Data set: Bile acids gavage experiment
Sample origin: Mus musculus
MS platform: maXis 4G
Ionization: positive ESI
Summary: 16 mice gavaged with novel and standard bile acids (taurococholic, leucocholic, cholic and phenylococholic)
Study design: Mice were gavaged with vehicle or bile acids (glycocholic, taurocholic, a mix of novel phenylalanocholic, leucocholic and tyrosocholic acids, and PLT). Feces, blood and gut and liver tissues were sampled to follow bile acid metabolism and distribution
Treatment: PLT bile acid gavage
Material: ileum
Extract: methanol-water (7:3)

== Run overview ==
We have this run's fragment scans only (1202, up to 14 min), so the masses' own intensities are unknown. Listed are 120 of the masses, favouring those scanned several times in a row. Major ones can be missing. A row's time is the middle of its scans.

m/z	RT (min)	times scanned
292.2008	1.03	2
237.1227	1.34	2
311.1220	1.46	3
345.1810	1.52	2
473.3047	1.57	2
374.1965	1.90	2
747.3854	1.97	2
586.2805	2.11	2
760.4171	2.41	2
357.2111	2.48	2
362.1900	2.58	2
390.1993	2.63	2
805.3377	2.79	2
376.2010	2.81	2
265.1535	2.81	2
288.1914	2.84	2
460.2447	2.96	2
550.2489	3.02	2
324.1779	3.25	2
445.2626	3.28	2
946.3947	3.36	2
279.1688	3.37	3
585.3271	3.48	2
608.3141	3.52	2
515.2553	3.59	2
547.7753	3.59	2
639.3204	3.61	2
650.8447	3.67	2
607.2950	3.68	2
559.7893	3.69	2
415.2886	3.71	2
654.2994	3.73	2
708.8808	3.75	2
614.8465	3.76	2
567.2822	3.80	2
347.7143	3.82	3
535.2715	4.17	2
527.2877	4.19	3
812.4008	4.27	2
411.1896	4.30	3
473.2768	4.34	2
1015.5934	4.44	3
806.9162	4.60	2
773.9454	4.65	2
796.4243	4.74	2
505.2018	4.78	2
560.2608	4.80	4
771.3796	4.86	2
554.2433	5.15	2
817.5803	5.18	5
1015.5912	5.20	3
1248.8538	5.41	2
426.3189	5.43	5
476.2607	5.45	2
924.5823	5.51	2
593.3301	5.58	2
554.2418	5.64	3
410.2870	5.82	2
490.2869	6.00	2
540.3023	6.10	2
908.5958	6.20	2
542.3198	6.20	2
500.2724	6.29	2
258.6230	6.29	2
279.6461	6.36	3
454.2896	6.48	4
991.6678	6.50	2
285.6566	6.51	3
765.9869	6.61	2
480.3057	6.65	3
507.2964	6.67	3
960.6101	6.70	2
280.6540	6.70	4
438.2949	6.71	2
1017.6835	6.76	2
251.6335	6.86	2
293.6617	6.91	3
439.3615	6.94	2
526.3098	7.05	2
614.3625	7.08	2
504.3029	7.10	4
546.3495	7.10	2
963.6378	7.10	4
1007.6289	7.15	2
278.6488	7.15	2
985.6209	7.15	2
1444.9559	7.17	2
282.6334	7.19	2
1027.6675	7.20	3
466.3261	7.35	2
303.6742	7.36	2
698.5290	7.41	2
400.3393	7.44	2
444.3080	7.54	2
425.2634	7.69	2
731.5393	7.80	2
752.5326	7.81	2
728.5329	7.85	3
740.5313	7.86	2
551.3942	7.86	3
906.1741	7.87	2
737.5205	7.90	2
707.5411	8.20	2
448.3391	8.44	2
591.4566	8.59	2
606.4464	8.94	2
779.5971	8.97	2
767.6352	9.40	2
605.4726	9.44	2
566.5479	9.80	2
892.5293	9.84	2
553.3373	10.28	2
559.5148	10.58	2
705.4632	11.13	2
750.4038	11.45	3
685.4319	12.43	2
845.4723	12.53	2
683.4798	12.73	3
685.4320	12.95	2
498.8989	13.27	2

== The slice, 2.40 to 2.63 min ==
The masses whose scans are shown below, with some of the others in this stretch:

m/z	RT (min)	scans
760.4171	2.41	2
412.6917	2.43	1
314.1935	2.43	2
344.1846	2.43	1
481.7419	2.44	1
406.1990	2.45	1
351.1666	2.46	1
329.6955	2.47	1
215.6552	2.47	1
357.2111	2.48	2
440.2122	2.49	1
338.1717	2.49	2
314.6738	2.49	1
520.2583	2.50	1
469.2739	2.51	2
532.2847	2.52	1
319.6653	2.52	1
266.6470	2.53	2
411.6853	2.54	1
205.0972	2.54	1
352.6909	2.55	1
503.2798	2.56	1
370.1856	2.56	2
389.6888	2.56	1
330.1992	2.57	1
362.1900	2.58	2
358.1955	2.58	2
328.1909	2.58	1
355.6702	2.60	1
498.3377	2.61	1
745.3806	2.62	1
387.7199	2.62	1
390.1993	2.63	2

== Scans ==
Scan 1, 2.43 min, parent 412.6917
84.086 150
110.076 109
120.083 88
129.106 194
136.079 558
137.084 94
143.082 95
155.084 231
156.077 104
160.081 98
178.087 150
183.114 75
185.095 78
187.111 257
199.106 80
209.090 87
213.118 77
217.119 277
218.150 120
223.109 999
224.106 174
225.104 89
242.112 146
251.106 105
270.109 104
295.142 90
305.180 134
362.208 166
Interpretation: By mass alone: 156.077 C6H10N3O2+, 143.082 C6H11N2O2+.

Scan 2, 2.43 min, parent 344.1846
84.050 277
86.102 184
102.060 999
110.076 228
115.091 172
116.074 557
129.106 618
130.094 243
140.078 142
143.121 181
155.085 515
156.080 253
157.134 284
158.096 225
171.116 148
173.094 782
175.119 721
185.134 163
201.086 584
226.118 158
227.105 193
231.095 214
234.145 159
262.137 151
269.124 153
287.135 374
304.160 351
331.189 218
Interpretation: Not annotated.

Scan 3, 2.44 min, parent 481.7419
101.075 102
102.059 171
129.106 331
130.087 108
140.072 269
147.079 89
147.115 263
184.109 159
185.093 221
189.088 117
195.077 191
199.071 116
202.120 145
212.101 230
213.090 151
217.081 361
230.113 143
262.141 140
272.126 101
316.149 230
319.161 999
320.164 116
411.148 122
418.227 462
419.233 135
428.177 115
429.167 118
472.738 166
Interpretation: By mass alone: 140.072 C7H10NO2+, 130.087 C6H12NO2+.

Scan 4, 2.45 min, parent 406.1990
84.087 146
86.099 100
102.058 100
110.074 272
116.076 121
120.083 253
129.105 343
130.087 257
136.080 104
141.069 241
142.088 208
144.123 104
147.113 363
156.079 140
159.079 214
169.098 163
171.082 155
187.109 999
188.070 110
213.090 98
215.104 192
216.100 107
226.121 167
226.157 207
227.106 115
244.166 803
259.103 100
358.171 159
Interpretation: Best ion formula, uncertain: C17H32N3O6S+. (p = 0.52).
Peaks:
- 244.166 = C11H22N3O3+ (C6H10O3S lost)
- 227.106 = C7H19N2O4S+ (C10H13NO2 lost)
- 226.157 = C11H20N3O2+ (C6H12O4S lost)
- 216.100 = C8H14N3O4+ (C9H18O2S lost)
- 215.104 = C9H15N2O4+ (C8H17NO2S lost)
- 187.109 = C8H15N2O3+
- 171.082 = C12H11O+
- 169.098 = C8H13N2O2+
- 159.079 = C9H9N3+•
- 147.113 = C6H15N2O2+
- 136.080 = C5H14NOS+
- 130.087 = C6H12NO2+

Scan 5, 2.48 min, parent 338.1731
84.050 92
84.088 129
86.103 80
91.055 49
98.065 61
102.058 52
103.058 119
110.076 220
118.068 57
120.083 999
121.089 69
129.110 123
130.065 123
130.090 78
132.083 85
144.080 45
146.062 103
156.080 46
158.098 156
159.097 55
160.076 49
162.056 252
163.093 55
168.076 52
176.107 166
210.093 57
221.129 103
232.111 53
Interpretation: Best ion formula, uncertain: C21H24NO3+. Some main peaks are unassigned, so the spectrum may be mixed.

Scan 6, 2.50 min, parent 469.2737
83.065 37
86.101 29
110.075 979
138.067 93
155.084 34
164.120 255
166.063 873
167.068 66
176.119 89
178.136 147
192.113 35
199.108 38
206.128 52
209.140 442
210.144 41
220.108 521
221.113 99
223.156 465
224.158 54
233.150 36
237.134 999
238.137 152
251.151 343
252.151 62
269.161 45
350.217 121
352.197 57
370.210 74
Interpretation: Likely formula C21H36N6O6 ([M+H]+, ion C21H37N6O6+). (p = 0.98). Likely class: Polypeptides.
Possible structures for C21H36N6O6 [M+H]+ (probability):
- CCC(C)C(NC(=O)C(Cc1cnc[nH]1)NC(=O)C(N)C(C)C)C(=O)NC(C(=O)O)C(C)O (in silico): 0.11
- CC(C)CC(NC(=O)C(Cc1cnc[nH]1)NC(=O)C(N)C(C)C)C(=O)NC(C(=O)O)C(C)O (in silico): 0.05
- not listed: 0.84
Peaks:
- 370.210 = C16H28N5O5+ (C5H9NO lost)
- 269.161 = C12H21N4O3+
- 237.134 = C10H21O6+
- 220.108 = C11H14N3O2+
- 176.119 = C10H14N3+
- 166.063 = C7H8N3O2+
- 164.120 = C9H14N3+
- 138.067 = C6H8N3O+

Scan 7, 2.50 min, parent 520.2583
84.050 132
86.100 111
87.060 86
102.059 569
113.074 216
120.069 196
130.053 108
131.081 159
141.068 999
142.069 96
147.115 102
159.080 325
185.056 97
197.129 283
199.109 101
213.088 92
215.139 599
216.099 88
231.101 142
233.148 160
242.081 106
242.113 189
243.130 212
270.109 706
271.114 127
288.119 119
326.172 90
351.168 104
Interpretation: Likely formula C21H37N5O10 ([M+H]+, ion C21H38N5O10+). (p = 0.80).
Peaks:
- 351.168 = C15H27O9+ (C6H11N5O lost)
- 326.172 = C15H24N3O5+ (C6H14N2O5 lost)
- 288.119 = C11H18N3O6+
- 270.109 = C11H16N3O5+
- 243.130 = C6H19N4O6+
- 242.081 = C14H12NO3+
- 231.101 = C12H13N3O2+•
- 216.099 = C8H14N3O4+
- 213.088 = C9H13N2O4+
- 199.109 = C9H15N2O3+
- 197.129 = C10H17N2O2+
- 185.056 = C7H9N2O4+
- 159.080 = C9H9N3+•
- 130.053 = C8H6N2+•
- 120.069 = C7H8N2+•

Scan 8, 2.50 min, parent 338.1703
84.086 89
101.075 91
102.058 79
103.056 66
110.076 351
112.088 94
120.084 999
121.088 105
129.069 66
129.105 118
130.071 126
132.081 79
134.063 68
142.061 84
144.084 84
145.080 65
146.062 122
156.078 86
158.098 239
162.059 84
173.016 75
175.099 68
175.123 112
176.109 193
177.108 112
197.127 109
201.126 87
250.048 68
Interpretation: By mass alone: 158.098 C11H12N+, 142.061 C5H8N3O2+, 132.081 C9H10N+.

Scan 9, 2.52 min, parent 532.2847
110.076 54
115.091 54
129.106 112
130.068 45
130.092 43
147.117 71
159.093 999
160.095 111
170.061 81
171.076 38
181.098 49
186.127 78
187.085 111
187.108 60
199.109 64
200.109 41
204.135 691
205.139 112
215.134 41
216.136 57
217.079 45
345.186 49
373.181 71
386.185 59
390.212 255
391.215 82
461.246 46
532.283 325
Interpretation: Ion formula C25H38N7O6+; adduct and structure open.

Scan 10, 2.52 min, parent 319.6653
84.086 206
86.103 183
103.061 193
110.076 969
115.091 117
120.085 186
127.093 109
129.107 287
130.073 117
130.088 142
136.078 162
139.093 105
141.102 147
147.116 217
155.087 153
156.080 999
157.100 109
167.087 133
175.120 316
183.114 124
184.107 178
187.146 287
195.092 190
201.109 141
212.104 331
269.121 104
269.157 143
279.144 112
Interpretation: Not annotated.

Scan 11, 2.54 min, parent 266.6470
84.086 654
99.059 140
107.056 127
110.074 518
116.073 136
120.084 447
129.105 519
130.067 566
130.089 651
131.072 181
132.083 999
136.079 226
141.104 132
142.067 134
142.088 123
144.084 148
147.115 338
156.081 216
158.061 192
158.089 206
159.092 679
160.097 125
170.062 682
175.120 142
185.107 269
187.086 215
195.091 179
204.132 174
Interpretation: No annotation.

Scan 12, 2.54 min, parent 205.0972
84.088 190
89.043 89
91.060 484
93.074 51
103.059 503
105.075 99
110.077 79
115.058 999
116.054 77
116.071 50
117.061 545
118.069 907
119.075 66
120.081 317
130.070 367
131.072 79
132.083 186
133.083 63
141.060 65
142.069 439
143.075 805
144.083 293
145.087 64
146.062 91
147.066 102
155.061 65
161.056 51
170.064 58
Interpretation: Best ion formula, uncertain: C11H13N2O2+. A better scan would help confirm this. Some main peaks are unassigned, so the spectrum may be mixed.

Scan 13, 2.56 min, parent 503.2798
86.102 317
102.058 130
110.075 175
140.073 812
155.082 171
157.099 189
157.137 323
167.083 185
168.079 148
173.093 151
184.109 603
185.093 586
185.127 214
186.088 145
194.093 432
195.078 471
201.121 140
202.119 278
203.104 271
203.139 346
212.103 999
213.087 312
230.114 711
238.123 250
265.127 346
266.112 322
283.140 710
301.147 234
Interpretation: Likely formula C21H38N6O8 ([M+H]+, ion C21H39N6O8+). (p = 0.84). Likely class: Carboxylic acids and derivatives.
Possible structures for C21H38N6O8 [M+H]+ (probability):
- CC(C)CC(NC(=O)C(C)NC(=O)C(NC(=O)C(N)CCC(N)=O)C(C)O)C(=O)NC(C)C(=O)O (in silico): 0.13
- not listed: 0.87
Peaks:
- 301.147 = C7H21N6O7+
- 265.127 = C7H17N6O5+
- 238.123 = C16H16NO+
- 230.114 = C9H16N3O4+
- 202.119 = C8H16N3O3+
- 195.078 = C9H11N2O3+
- 194.093 = C9H12N3O2+
- 186.088 = C7H12N3O3+
- 185.093 = C8H13N2O3+
- 184.109 = C8H14N3O2+
- 173.093 = C7H13N2O3+
- 168.079 = C9H12O3+•
- 167.083 = C8H11N2O2+
- 157.099 = C7H13N2O2+
- 155.082 = C7H11N2O2+

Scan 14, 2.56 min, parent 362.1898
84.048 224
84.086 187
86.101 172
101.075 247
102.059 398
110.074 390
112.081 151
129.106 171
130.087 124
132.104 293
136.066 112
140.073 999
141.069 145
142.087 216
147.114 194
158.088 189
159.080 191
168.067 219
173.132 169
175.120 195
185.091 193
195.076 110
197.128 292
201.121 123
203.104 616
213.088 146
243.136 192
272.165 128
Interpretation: Ion formula C15H28N3O7+; adduct and structure open. A better scan would help confirm this.

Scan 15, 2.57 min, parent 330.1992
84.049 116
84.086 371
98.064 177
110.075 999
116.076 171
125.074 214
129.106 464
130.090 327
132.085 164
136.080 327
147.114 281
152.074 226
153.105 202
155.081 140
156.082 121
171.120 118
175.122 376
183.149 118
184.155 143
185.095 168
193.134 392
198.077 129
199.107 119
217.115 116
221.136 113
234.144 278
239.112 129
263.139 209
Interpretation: By mass alone: 156.082 C11H10N+, 147.114 C6H15N2O2+.

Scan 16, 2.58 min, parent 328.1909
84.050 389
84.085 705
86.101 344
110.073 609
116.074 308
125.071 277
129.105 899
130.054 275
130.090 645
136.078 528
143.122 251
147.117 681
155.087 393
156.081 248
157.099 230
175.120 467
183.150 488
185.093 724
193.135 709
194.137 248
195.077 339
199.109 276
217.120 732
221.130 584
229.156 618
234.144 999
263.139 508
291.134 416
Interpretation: Best ion formula, uncertain: C17H30NO3S+. This spectrum alone may not be enough to confirm it. Some main peaks are unassigned, so the spectrum may be mixed.

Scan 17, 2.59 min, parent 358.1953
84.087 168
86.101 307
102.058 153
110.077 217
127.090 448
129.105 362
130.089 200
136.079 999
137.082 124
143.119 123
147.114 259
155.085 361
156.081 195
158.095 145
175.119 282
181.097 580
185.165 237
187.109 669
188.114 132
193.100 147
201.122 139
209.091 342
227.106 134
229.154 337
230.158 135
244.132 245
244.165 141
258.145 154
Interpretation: Best ion formula, uncertain: C16H28N3O6+. A better scan would help confirm this.

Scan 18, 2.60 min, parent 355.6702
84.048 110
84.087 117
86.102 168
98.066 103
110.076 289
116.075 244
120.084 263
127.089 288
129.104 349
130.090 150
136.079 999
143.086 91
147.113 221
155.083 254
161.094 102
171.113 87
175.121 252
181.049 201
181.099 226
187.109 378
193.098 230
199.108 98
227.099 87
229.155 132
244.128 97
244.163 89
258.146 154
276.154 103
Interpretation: By mass alone: 147.113 C6H15N2O2+, 143.086 C11H11+.

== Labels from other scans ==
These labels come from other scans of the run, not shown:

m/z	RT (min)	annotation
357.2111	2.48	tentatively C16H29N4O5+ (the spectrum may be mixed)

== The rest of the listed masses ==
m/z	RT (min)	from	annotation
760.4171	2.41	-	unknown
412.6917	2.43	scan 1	unknown
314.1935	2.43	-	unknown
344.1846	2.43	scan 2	unknown
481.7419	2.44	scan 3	unknown
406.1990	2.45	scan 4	tentatively C17H32N3O6S+
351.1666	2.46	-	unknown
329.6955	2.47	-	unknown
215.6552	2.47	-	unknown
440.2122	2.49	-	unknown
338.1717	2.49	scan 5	tentatively C21H24NO3+ (the spectrum may be mixed)
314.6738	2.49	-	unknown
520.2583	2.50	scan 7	probably C21H37N5O10 [M+H]+
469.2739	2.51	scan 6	probably C21H36N6O6 [M+H]+
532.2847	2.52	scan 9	probably C25H38N7O6+
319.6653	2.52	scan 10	unknown
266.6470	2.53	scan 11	unknown
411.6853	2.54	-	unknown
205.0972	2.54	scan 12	tentatively C11H13N2O2+ (the spectrum may be mixed)
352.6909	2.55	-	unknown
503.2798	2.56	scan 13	probably C21H38N6O8 [M+H]+
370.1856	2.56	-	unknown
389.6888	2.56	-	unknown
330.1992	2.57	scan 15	unknown
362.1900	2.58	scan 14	probably C15H28N3O7+
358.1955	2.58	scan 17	tentatively C16H28N3O6+
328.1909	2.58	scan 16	tentatively C17H30NO3S+ (the spectrum may be mixed)
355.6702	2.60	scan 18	unknown
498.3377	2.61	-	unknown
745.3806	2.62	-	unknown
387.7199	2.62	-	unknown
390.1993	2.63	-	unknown